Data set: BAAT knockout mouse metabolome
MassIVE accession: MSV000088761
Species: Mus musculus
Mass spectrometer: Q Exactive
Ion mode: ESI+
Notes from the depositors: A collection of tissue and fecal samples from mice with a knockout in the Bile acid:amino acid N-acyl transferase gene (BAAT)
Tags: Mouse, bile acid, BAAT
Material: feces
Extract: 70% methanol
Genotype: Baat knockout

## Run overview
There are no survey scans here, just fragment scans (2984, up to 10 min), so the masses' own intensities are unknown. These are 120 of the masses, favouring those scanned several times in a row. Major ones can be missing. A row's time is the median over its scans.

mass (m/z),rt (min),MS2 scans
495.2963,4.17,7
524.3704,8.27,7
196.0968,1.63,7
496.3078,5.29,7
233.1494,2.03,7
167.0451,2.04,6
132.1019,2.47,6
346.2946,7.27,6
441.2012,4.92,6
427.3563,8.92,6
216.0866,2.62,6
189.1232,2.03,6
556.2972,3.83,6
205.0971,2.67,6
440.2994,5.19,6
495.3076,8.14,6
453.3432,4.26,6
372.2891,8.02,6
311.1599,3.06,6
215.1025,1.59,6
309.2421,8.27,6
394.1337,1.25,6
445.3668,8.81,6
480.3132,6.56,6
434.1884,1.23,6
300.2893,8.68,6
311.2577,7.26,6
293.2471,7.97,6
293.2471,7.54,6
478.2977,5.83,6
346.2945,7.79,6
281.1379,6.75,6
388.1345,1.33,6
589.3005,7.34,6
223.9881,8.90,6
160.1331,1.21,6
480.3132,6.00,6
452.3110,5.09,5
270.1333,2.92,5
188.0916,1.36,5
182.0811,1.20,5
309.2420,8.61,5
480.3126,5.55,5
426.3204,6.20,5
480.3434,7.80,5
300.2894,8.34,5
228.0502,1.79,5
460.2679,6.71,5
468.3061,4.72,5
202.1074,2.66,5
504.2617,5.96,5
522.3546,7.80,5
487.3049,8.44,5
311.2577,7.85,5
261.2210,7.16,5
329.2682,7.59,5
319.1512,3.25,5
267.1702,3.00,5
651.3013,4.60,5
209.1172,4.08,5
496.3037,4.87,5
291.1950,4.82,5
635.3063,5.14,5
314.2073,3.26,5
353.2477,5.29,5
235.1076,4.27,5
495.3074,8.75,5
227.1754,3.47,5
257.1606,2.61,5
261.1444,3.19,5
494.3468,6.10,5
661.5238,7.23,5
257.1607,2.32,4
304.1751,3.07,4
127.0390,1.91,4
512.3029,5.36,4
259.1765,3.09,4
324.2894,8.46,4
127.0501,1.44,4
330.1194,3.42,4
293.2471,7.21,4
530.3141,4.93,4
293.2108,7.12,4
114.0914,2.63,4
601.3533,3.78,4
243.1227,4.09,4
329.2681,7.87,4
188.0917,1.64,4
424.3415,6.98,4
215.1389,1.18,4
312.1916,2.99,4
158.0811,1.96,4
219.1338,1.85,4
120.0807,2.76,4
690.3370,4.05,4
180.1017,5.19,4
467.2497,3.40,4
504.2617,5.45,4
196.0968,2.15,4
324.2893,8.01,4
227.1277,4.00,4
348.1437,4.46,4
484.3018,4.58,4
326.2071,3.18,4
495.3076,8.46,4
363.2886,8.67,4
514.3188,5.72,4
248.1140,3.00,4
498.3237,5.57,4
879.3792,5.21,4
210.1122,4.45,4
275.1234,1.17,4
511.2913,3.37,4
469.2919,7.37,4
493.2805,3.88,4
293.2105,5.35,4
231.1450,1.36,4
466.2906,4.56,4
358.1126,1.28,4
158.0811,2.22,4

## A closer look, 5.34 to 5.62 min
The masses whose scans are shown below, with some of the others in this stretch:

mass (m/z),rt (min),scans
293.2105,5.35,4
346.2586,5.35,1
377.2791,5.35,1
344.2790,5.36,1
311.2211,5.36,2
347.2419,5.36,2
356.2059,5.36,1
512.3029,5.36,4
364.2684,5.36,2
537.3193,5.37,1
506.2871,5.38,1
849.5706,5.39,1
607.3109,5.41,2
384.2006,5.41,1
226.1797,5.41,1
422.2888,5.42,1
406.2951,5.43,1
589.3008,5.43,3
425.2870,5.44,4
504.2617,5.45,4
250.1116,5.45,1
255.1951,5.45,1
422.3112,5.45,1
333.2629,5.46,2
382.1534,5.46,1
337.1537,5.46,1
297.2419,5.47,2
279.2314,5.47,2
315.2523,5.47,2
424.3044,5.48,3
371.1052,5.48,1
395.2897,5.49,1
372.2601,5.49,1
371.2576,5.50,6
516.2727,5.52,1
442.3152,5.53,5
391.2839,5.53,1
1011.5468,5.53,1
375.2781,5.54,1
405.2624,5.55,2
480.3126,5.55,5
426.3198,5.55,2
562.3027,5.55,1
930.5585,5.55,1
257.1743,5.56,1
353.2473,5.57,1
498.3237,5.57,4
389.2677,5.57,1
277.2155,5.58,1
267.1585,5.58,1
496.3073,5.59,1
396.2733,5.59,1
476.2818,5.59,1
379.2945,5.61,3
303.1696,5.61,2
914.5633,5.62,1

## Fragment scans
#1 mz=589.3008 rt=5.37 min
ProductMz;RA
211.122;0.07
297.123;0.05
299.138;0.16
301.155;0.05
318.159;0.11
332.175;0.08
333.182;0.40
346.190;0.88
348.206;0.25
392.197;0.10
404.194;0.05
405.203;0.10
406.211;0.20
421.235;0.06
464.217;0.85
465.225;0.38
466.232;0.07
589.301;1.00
Likely formula C33H40N4O6 ([M+H]+, ion C33H41N4O6+). Likely class: Tetrapyrroles and derivatives.
Assigned peaks:
  589.301 = C33H41N4O6+ precursor
  466.232 = C26H32N3O5+
  464.217 = C26H30N3O5+
  406.211 = C24H28N3O3+
  405.203 = C21H29N2O6+
  392.197 = C23H26N3O3+
  348.206 = C22H26N3O+
  346.190 = C22H24N3O+
  333.182 = C21H23N3O+•
  332.175 = C21H22N3O+
  318.159 = C20H20N3O+
  301.155 = C17H21N2O3+
  299.138 = C17H19N2O3+
  297.123 = C17H17N2O3+
  211.122 = C14H15N2+
Possible structures for C33H40N4O6 [M+H]+ (probability):
  CC=C1C(=CC2=NC(=Cc3[nH]c(CC4NC(=O)C(CC)=C4C)c(C)c3CCC(=O)O)C(CCC(=O)O)=C2C)NC(=O)C1C (in silico): 0.10
  none of these: 0.90

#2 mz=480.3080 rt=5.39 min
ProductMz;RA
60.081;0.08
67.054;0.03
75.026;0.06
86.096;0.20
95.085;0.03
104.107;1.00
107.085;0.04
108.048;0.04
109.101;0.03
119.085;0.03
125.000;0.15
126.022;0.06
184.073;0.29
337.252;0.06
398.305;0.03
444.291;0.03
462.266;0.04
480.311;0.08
Probably LPC 15:1, C23H46NO7P, as [M+H]+.
Assigned peaks:
  480.311 = C23H47NO7P+ precursor
  184.073 = C5H15NO4P+
  125.000 = C2H6O4P+
  104.107 = C5H14NO+
  86.096 = C5H12N+
  60.081 = C3H10N+

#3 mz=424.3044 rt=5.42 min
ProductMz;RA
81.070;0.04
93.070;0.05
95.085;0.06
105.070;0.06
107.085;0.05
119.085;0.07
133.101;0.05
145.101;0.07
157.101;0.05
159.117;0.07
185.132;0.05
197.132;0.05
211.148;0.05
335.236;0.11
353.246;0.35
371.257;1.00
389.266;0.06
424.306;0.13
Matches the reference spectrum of 3-Dehydrocholic acid. Formula C24H38O5, ion [M+NH4]+, structure CC(CCC(=O)O)C1CCC2C3C(O)CC4CC(=O)CCC4(C)C3CC(O)C12C. Isomers are not excluded. Compound class: Steroids and steroid derivatives.
Assigned peaks:
  424.306 = C24H42NO5+ precursor
  371.257 = C24H35O3+
  353.246 = C24H33O2+
  335.236 = C24H31O+
  211.148 = C16H19+
  197.132 = C15H17+
  185.132 = C14H17+
  159.117 = C12H15+
  157.101 = C12H13+
  145.101 = C11H13+
  133.101 = C10H13+
  119.085 = C9H11+
  107.085 = C8H11+
  105.070 = C8H9+
  95.085 = C7H11+
  93.070 = C7H9+
  81.070 = C6H9+

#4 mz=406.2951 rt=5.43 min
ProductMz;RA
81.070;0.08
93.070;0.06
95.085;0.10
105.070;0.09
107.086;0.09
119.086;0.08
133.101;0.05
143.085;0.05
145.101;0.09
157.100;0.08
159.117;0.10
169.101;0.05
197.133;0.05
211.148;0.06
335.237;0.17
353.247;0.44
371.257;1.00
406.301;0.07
Composition C24H40NO4+; not identified further. Likely class: Steroids and steroid derivatives.
Assigned peaks:
  371.257 = C24H35O3+
  353.247 = C24H33O2+
  335.237 = C24H31O+
  211.148 = C16H19+
  197.133 = C15H17+
  169.101 = C13H13+
  159.117 = C12H15+
  157.100 = C12H13+
  145.101 = C11H13+
  143.085 = C11H11+
  133.101 = C10H13+
  119.086 = C9H11+
  107.086 = C8H11+
  105.070 = C8H9+
  95.085 = C7H11+
  93.070 = C7H9+
  81.070 = C6H9+

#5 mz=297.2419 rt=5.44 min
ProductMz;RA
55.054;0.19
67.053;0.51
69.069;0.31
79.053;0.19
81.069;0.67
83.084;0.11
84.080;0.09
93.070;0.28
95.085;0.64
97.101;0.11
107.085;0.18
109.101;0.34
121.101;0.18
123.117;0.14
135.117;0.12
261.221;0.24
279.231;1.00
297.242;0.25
Composition C18H33O3+; not identified further.
Assigned peaks:
  297.242 = C18H33O3+ precursor
  279.231 = C18H31O2+
  261.221 = C18H29O+
  135.117 = C10H15+
  123.117 = C9H15+
  109.101 = C8H13+
  107.085 = C8H11+
  97.101 = C7H13+
  95.085 = C7H11+
  93.070 = C7H9+
  83.084 = C6H11+
  81.069 = C6H9+
  69.069 = C5H9+
  67.053 = C5H7+
  55.054 = C4H7+

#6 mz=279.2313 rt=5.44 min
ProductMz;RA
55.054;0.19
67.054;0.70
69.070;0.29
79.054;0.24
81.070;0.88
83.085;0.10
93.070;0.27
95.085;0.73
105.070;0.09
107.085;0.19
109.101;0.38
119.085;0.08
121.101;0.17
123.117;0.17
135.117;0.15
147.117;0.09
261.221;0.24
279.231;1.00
Composition C18H31O2+; not identified further. Likely class: Fatty Acyls.
Assigned peaks:
  279.231 = C18H31O2+ precursor
  261.221 = C18H29O+
  147.117 = C11H15+
  135.117 = C10H15+
  123.117 = C9H15+
  119.085 = C9H11+
  109.101 = C8H13+
  107.085 = C8H11+
  105.070 = C8H9+
  95.085 = C7H11+
  93.070 = C7H9+
  83.085 = C6H11+
  81.070 = C6H9+
  79.054 = C6H7+
  69.070 = C5H9+
  67.054 = C5H7+
  55.054 = C4H7+

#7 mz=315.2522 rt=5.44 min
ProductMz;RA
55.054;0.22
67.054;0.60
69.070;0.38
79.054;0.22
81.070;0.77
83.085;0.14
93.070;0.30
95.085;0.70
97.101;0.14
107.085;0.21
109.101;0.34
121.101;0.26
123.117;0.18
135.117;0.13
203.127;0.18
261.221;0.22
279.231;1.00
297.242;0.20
Tentatively the lipid FA 18:1;O2 (C18H34O4, [M+H]+).
Assigned peaks:
  297.242 = C18H33O3+
  279.231 = C18H31O2+
  261.221 = C18H29O+
  203.127 = C10H19O4+
  135.117 = C10H15+
  123.117 = C9H15+
  109.101 = C8H13+
  107.085 = C8H11+
  97.101 = C7H13+
  95.085 = C7H11+
  93.070 = C7H9+
  83.085 = C6H11+
  81.070 = C6H9+
  79.054 = C6H7+
  69.070 = C5H9+
  67.054 = C5H7+
  55.054 = C4H7+

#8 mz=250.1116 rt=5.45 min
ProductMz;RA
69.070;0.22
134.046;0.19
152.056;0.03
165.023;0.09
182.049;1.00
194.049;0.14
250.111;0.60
Composition C11H16N5S+; not identified further. Likely class: Imidazopyrimidines.
Assigned peaks:
  250.111 = C11H16N5S+ precursor
  194.049 = C7H8N5S+
  182.049 = C6H8N5S+
  165.023 = C6H5N4S+
  134.046 = C5H4N5+
  69.070 = C5H9+

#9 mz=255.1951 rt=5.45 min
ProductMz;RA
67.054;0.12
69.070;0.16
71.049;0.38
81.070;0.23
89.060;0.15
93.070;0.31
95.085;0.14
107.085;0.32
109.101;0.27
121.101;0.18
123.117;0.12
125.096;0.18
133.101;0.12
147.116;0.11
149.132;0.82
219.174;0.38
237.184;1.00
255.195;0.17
Composition C15H27O3+; not identified further.
Assigned peaks:
  255.195 = C15H27O3+ precursor
  237.184 = C15H25O2+
  219.174 = C15H23O+
  149.132 = C11H17+
  133.101 = C10H13+
  125.096 = C8H13O+
  123.117 = C9H15+
  109.101 = C8H13+
  107.085 = C8H11+
  95.085 = C7H11+
  93.070 = C7H9+
  81.070 = C6H9+
  71.049 = C4H7O+
  69.070 = C5H9+
  67.054 = C5H7+

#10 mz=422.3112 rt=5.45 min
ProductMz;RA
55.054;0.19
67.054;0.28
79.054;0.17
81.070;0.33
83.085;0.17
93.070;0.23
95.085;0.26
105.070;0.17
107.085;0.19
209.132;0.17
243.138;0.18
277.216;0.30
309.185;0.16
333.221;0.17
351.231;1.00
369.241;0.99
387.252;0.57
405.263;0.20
Ion formula probably C21H44NO7+. This ion alone may not settle the call.
Assigned peaks:
  277.216 = C18H29O2+
  209.132 = C16H17+
  107.085 = C8H11+
  105.070 = C8H9+
  95.085 = C7H11+
  93.070 = C7H9+
  83.085 = C6H11+
  81.070 = C6H9+
  79.054 = C6H7+
  67.054 = C5H7+
  55.054 = C4H7+

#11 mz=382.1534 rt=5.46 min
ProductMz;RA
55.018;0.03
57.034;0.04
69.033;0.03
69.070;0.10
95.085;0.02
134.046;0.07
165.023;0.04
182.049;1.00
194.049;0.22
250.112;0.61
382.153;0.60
[M+H]+ of C16H23N5O4S, probably CSc1nc(NCC=C(C)C)c2ncn(C3OC(CO)C(O)C3O)c2n1. Likely class: Purine nucleosides.
Assigned peaks:
  382.153 = C16H24N5O4S+ precursor
  250.112 = C11H16N5S+
  194.049 = C7H8N5S+
  182.049 = C6H8N5S+
  134.046 = C5H4N5+
  69.070 = C5H9+
Possible structures for C16H23N5O4S [M+H]+ (probability):
  CSc1nc(NCC=C(C)C)c2ncn(C3OC(CO)C(O)C3O)c2n1: 0.78
  none of these: 0.22

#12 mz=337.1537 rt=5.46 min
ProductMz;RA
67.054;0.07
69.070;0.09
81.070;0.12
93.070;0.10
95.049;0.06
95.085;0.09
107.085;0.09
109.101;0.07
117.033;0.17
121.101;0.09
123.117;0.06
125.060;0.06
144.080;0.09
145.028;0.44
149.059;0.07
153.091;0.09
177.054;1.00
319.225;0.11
[M+H]+ of C20H20N2O3, probably COc1cc(C=CC(=O)NCCc2c[nH]c3ccccc23)ccc1O.
Assigned peaks:
  177.054 = C10H9O3+ feruloyl acylium
  153.091 = C9H13O2+
  149.059 = C9H9O2+
  145.028 = C9H5O2+
  144.080 = C10H10N+
  125.060 = C7H9O2+
  123.117 = C9H15+
  117.033 = C8H5O+
  109.101 = C8H13+
  107.085 = C8H11+
  95.085 = C7H11+
  95.049 = C6H7O+
  93.070 = C7H9+
  81.070 = C6H9+
  69.070 = C5H9+
  67.054 = C5H7+
Possible structures for C20H20N2O3 [M+H]+ (probability):
  COc1cc(C=CC(=O)NCCc2c[nH]c3ccccc23)ccc1O: 0.75
  none of these: 0.25

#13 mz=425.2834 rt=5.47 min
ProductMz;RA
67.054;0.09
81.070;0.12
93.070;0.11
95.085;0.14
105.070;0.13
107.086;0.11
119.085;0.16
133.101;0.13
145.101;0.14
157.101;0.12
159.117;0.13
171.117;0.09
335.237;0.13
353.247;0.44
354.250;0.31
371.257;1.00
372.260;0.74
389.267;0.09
Likely formula C22H37N3O5 ([M+H]+, ion C22H38N3O5+). Likely class: Polypeptides. What was isolated is the M+1 isotope of that ion.

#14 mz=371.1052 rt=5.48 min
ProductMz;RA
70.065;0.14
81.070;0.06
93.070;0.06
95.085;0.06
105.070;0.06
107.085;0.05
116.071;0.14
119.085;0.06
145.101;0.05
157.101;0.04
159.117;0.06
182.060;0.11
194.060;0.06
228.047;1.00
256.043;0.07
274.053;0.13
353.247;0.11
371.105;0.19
Ion formula probably C19H19N2O4S+. Likely class: Carboxylic acids and derivatives.
Assigned peaks:
  371.105 = C19H19N2O4S+ precursor
  274.053 = C14H12NO3S+
  256.043 = C14H10NO2S+
  228.047 = C13H10NOS+
  194.060 = C13H8NO+
  182.060 = C12H8NO+
  159.117 = C12H15+
  145.101 = C11H13+
  119.085 = C9H11+
  116.071 = C5H10NO2+
  107.085 = C8H11+
  105.070 = C8H9+
  95.085 = C7H11+
  93.070 = C7H9+
  81.070 = C6H9+
  70.065 = C4H8N+

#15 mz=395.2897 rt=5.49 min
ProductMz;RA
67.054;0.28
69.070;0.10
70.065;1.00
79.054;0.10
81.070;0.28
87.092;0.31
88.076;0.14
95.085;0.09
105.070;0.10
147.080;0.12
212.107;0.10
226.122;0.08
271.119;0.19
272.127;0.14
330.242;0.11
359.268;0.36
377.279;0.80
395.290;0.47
Likely formula C22H38N2O4 ([M+H]+, ion C22H39N2O4+).
Assigned peaks:
  395.290 = C22H39N2O4+ precursor
  377.279 = C22H37N2O3+
  359.268 = C22H35N2O2+
  330.242 = C21H32NO2+
  212.107 = C14H14NO+
  147.080 = C10H11O+
  105.070 = C8H9+
  95.085 = C7H11+
  88.076 = C4H10NO+
  87.092 = C4H11N2+
  81.070 = C6H9+
  79.054 = C6H7+
  70.065 = C4H8N+
  69.070 = C5H9+
  67.054 = C5H7+

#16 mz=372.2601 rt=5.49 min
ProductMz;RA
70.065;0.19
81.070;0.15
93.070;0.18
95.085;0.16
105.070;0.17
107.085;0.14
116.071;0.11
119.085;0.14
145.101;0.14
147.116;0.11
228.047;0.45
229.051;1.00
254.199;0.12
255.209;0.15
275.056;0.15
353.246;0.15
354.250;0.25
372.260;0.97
Losses from the precursor: H2O to 354.250. Fragments with one fitting formula: 147.116 C11H15+, 145.101 C11H13+, 119.085 C9H11+, 116.071 C5H10NO2+, 107.085 C8H11+, 105.070 C8H9+, 95.085 C7H11+, 93.070 C7H9+, 81.070 C6H9+, 70.065 C4H8N+. Commonly read as 70.065 (proline immonium), though other structures fit.

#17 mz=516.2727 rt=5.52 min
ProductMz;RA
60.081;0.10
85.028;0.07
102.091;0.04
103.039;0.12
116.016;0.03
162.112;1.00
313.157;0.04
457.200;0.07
Fragments with one fitting formula: 162.112 C7H16NO3+, 103.039 C4H7O3+, 85.028 C4H5O2+, 60.081 C3H10N+. Candidate ion formulas, none certain: C24H42N3O7S+, score 0.49.

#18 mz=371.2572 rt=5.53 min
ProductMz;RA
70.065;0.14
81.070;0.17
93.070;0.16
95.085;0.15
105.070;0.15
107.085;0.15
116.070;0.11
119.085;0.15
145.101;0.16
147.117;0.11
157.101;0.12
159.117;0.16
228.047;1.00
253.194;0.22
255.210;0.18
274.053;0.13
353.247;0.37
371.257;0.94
Losses from the precursor: H2O to 353.247. Fragments with one fitting formula: 159.117 C12H15+, 157.101 C12H13+, 147.117 C11H15+, 145.101 C11H13+, 119.085 C9H11+, 116.070 C5H10NO2+, 107.085 C8H11+, 105.070 C8H9+, 95.085 C7H11+, 93.070 C7H9+, 81.070 C6H9+, 70.065 C4H8N+.

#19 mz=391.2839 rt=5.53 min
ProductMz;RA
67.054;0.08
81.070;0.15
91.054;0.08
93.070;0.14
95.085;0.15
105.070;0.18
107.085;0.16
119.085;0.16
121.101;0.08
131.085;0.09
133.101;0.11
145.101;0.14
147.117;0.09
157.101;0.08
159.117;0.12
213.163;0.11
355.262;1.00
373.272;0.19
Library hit: cholic acid; C24H40O5; [M+H-H2O]+; CC(CCC(=O)O)C1CCC2C3C(O)CC4CC(O)CCC4(C)C3CC(O)C12C. No standard was run, so an isomer is possible. Class: Lipids and lipid-like molecules / Steroids and steroid derivatives.
Assigned peaks:
  373.272 = C24H37O3+
  355.262 = C24H35O2+
  213.163 = C16H21+
  159.117 = C12H15+
  157.101 = C12H13+
  147.117 = C11H15+
  145.101 = C11H13+
  133.101 = C10H13+
  131.085 = C10H11+
  119.085 = C9H11+
  107.085 = C8H11+
  105.070 = C8H9+
  95.085 = C7H11+
  93.070 = C7H9+
  91.054 = C7H7+
  81.070 = C6H9+
  67.054 = C5H7+

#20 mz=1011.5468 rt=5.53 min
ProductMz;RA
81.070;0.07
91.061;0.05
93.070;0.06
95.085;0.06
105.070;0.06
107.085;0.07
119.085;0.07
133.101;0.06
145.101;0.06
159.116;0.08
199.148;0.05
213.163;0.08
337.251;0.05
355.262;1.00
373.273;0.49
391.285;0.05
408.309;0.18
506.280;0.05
Fragments with one fitting formula: 159.116 C12H15+, 145.101 C11H13+, 133.101 C10H13+, 119.085 C9H11+, 107.085 C8H11+, 105.070 C8H9+, 95.085 C7H11+, 93.070 C7H9+, 81.070 C6H9+.

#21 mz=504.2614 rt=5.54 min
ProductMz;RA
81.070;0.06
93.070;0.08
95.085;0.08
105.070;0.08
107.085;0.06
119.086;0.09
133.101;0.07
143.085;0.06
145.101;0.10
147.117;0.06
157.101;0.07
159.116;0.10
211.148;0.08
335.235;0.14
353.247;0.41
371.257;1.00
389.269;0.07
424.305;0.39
Composition C24H42NO8S+; not identified further. Some main peaks are unassigned, so the spectrum may be mixed.

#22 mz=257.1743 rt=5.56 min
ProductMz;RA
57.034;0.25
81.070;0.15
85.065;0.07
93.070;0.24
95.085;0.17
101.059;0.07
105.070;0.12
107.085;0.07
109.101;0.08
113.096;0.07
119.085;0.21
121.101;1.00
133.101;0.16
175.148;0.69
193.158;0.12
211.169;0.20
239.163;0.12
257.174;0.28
Likely formula C14H24O4 ([M+H]+, ion C14H25O4+).
Assigned peaks:
  257.174 = C14H25O4+ precursor
  239.163 = C14H23O3+
  211.169 = C13H23O2+
  193.158 = C13H21O+
  175.148 = C13H19+
  133.101 = C10H13+
  119.085 = C9H11+
  113.096 = C7H13O+
  109.101 = C8H13+
  107.085 = C8H11+
  105.070 = C8H9+
  101.059 = C5H9O2+
  95.085 = C7H11+
  93.070 = C7H9+
  85.065 = C5H9O+
  81.070 = C6H9+
  57.034 = C3H5O+

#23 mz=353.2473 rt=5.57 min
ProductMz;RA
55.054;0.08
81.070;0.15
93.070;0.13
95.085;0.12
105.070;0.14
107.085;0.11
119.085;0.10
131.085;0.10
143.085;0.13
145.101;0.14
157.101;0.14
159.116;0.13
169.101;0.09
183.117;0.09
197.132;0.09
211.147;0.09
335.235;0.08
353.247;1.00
Composition C24H33O2+; not identified further. Likely class: Steroids and steroid derivatives.
Assigned peaks:
  353.247 = C24H33O2+ precursor
  335.235 = C24H31O+
  211.147 = C16H19+
  197.132 = C15H17+
  183.117 = C14H15+
  169.101 = C13H13+
  159.116 = C12H15+
  157.101 = C12H13+
  145.101 = C11H13+
  143.085 = C11H11+
  131.085 = C10H11+
  119.085 = C9H11+
  107.085 = C8H11+
  105.070 = C8H9+
  95.085 = C7H11+
  93.070 = C7H9+
  81.070 = C6H9+
  55.054 = C4H7+

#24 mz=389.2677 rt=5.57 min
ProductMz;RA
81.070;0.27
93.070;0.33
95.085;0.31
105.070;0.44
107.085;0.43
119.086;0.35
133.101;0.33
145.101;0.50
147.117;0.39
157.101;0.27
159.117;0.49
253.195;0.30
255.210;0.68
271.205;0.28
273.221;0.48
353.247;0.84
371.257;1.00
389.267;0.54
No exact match. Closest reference: 9-acetyl-17-hydroxy-10,14-dimethyl-20-oxahexacyclo[11.9.0.0<2,10>.0<4,9>.0<14, 19>.0<19,21>]docosane, CC(=O)C12CCCCC1CC1C3CC4OC45CC(O)CCC5(C)C3CCC12C ([M+H]+ 387.2894), shifted by +1.9793 (+O -CH2). Likely C24H36O4, observed as [M+H]+. Treat the relationship as a lead only.
Assigned peaks:
  389.267 = C24H37O4+ precursor
  371.257 = C24H35O3+
  353.247 = C24H33O2+
  159.117 = C12H15+
  157.101 = C12H13+
  147.117 = C11H15+
  145.101 = C11H13+
  133.101 = C10H13+
  119.086 = C9H11+
  107.085 = C8H11+
  105.070 = C8H9+
  95.085 = C7H11+
  93.070 = C7H9+
  81.070 = C6H9+

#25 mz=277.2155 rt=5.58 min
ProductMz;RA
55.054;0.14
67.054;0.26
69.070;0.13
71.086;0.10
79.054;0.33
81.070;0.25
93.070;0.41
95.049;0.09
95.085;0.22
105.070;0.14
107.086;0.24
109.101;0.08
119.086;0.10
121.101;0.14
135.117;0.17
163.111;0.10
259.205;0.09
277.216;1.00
Composition C18H29O2+; not identified further.
Assigned peaks:
  277.216 = C18H29O2+ precursor
  259.205 = C18H27O+
  163.111 = C11H15O+
  135.117 = C10H15+
  119.086 = C9H11+
  109.101 = C8H13+
  107.086 = C8H11+
  105.070 = C8H9+
  95.085 = C7H11+
  95.049 = C6H7O+
  93.070 = C7H9+
  81.070 = C6H9+
  79.054 = C6H7+
  71.086 = C5H11+
  69.070 = C5H9+
  67.054 = C5H7+
  55.054 = C4H7+

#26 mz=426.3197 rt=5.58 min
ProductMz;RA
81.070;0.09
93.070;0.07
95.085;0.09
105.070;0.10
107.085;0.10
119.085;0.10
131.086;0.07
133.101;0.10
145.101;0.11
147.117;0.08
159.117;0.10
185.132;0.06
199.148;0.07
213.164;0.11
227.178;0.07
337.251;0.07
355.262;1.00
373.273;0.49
[M+NH4]+ of cholic acid (C24H40O5); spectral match. CC(CCC(=O)O)C1CCC2C3C(O)CC4CC(O)CCC4(C)C3CC(O)C12C A positional isomer or stereoisomer could give the same spectrum. Compound class: Lipids and lipid-like molecules > Steroids and steroid derivatives.
Assigned peaks:
  373.273 = C24H37O3+
  355.262 = C24H35O2+
  337.251 = C24H33O+
  227.178 = C17H23+
  213.164 = C16H21+
  199.148 = C15H19+
  185.132 = C14H17+
  159.117 = C12H15+
  147.117 = C11H15+
  145.101 = C11H13+
  133.101 = C10H13+
  131.086 = C10H11+
  119.085 = C9H11+
  107.085 = C8H11+
  105.070 = C8H9+
  95.085 = C7H11+
  93.070 = C7H9+
  81.070 = C6H9+

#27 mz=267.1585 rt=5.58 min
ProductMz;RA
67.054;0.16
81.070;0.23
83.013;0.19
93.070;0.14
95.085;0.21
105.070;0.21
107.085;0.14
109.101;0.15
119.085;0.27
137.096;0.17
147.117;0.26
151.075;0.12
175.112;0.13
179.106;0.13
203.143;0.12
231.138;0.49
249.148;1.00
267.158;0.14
Composition C15H23O4+; not identified further.
Assigned peaks:
  267.158 = C15H23O4+ precursor
  249.148 = C15H21O3+
  231.138 = C15H19O2+
  203.143 = C14H19O+
  179.106 = C11H15O2+
  175.112 = C12H15O+
  151.075 = C9H11O2+
  147.117 = C11H15+
  137.096 = C9H13O+
  119.085 = C9H11+
  109.101 = C8H13+
  107.085 = C8H11+
  105.070 = C8H9+
  95.085 = C7H11+
  93.070 = C7H9+
  83.013 = C4H3O2+
  81.070 = C6H9+
  67.054 = C5H7+

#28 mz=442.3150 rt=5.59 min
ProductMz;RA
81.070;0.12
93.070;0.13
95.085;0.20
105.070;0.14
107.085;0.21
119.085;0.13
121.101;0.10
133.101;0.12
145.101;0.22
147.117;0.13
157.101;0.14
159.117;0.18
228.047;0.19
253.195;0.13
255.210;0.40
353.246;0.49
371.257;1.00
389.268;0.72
Likely formula C24H40O6 ([M+NH4]+, ion C24H44NO6+). Likely class: Steroids and steroid derivatives.
Assigned peaks:
  389.268 = C24H37O4+
  371.257 = C24H35O3+
  353.246 = C24H33O2+
  159.117 = C12H15+
  157.101 = C12H13+
  147.117 = C11H15+
  145.101 = C11H13+
  133.101 = C10H13+
  119.085 = C9H11+
  107.085 = C8H11+
  105.070 = C8H9+
  95.085 = C7H11+
  93.070 = C7H9+
  81.070 = C6H9+
Possible structures for C24H40O6 [M+NH4]+ (probability):
  1b,3a,7b-Trihydroxy-5b-cholanoic acid, CC12CCC3C(C(O)CC4CC(O)CC(O)C43C)C1CCC2C(O)CCCC(=O)O: 0.05
  CC(CC(O)C(=O)O)C1CC(O)C2C3C(O)CC4CC(O)CCC4(C)C3CCC12C: 0.04
  CC(C(O)CC(=O)O)C1CCC2C3C(O)CC4CC(O)CCC4(C)C3CC(O)C12C: 0.03
  none of these: 0.88

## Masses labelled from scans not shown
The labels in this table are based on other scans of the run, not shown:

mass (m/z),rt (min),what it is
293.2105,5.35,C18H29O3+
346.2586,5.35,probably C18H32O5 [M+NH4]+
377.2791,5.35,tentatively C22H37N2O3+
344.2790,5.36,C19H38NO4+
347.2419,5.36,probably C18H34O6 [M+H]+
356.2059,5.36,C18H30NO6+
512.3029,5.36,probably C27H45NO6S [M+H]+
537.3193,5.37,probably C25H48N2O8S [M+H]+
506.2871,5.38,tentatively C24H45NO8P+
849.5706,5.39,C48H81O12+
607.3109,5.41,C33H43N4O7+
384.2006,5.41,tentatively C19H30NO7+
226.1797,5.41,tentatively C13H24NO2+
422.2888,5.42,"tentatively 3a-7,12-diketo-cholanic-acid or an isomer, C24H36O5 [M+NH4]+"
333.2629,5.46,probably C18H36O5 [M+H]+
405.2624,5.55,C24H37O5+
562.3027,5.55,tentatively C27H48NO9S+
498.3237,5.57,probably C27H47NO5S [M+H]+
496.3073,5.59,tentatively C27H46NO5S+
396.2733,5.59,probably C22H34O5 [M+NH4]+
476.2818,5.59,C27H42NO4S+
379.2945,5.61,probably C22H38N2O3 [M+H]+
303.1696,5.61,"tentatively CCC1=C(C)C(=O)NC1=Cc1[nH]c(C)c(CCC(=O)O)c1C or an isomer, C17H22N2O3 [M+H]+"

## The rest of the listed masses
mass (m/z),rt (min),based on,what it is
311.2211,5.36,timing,probably [M+H-2H2O]+ of the molecule that gives 347.2419 (C18H34O6)
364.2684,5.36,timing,probably [M+NH4]+ of the molecule that gives 347.2419 (C18H34O6)
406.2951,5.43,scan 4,C24H40NO4+
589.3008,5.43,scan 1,probably C33H40N4O6 [M+H]+
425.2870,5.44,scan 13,perhaps an isotope peak of C22H38N3O5+
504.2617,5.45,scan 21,probably C24H42NO8S+ (the spectrum may be mixed)
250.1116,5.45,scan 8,C11H16N5S+
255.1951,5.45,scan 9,C15H27O3+
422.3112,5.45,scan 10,tentatively C21H44NO7+
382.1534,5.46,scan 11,"likely CSc1nc(NCC=C(C)C)c2ncn(C3OC(CO)C(O)C3O)c2n1, C16H23N5O4S [M+H]+"
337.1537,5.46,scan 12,"likely COc1cc(C=CC(=O)NCCc2c[nH]c3ccccc23)ccc1O, C20H20N2O3 [M+H]+"
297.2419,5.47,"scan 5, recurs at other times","C18H33O3+ (perhaps background, or a peak's tail)"
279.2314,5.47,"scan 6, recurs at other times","C18H31O2+ (perhaps background, or a peak's tail)"
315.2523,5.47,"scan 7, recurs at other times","tentatively FA 18:1;O2, C18H34O4 [M+H]+ (perhaps background, or a peak's tail)"
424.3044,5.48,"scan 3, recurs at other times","putatively 3-Dehydrocholic acid, C24H38O5 [M+NH4]+ (perhaps background, or a peak's tail)"
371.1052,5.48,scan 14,tentatively C19H19N2O4S+
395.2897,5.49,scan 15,probably C22H38N2O4 [M+H]+
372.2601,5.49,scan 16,unknown
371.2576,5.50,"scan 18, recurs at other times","unknown (perhaps background, or a peak's tail)"
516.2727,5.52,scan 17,unknown
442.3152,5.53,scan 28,probably C24H40O6 [M+NH4]+
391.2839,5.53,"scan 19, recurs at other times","putatively cholic acid, C24H40O5 [M+H-H2O]+ (perhaps background, or a peak's tail)"
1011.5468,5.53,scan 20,unknown
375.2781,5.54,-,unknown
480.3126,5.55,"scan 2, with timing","likely LPC 15:1, C23H46NO7P [M+H]+, though it may just be [M+H-H2O]+ of the molecule that gives 498.3237 (C27H47NO5S)"
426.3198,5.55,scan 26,"putatively cholic acid, C24H40O5 [M+NH4]+"
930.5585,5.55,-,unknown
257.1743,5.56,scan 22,probably C14H24O4 [M+H]+
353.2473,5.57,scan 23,C24H33O2+
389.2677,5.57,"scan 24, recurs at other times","probably C24H36O4 [M+H]+ (perhaps background, or a peak's tail)"
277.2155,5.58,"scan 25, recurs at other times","C18H29O2+ (perhaps background, or a peak's tail)"
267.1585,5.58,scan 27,C15H23O4+
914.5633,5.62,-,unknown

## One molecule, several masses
- At 5.36 min, 3 masses probably come from one molecule, C18H34O6: 347.2419 [M+H]+, 364.2684 [M+NH4]+ and 311.2211 [M+H-2H2O]+.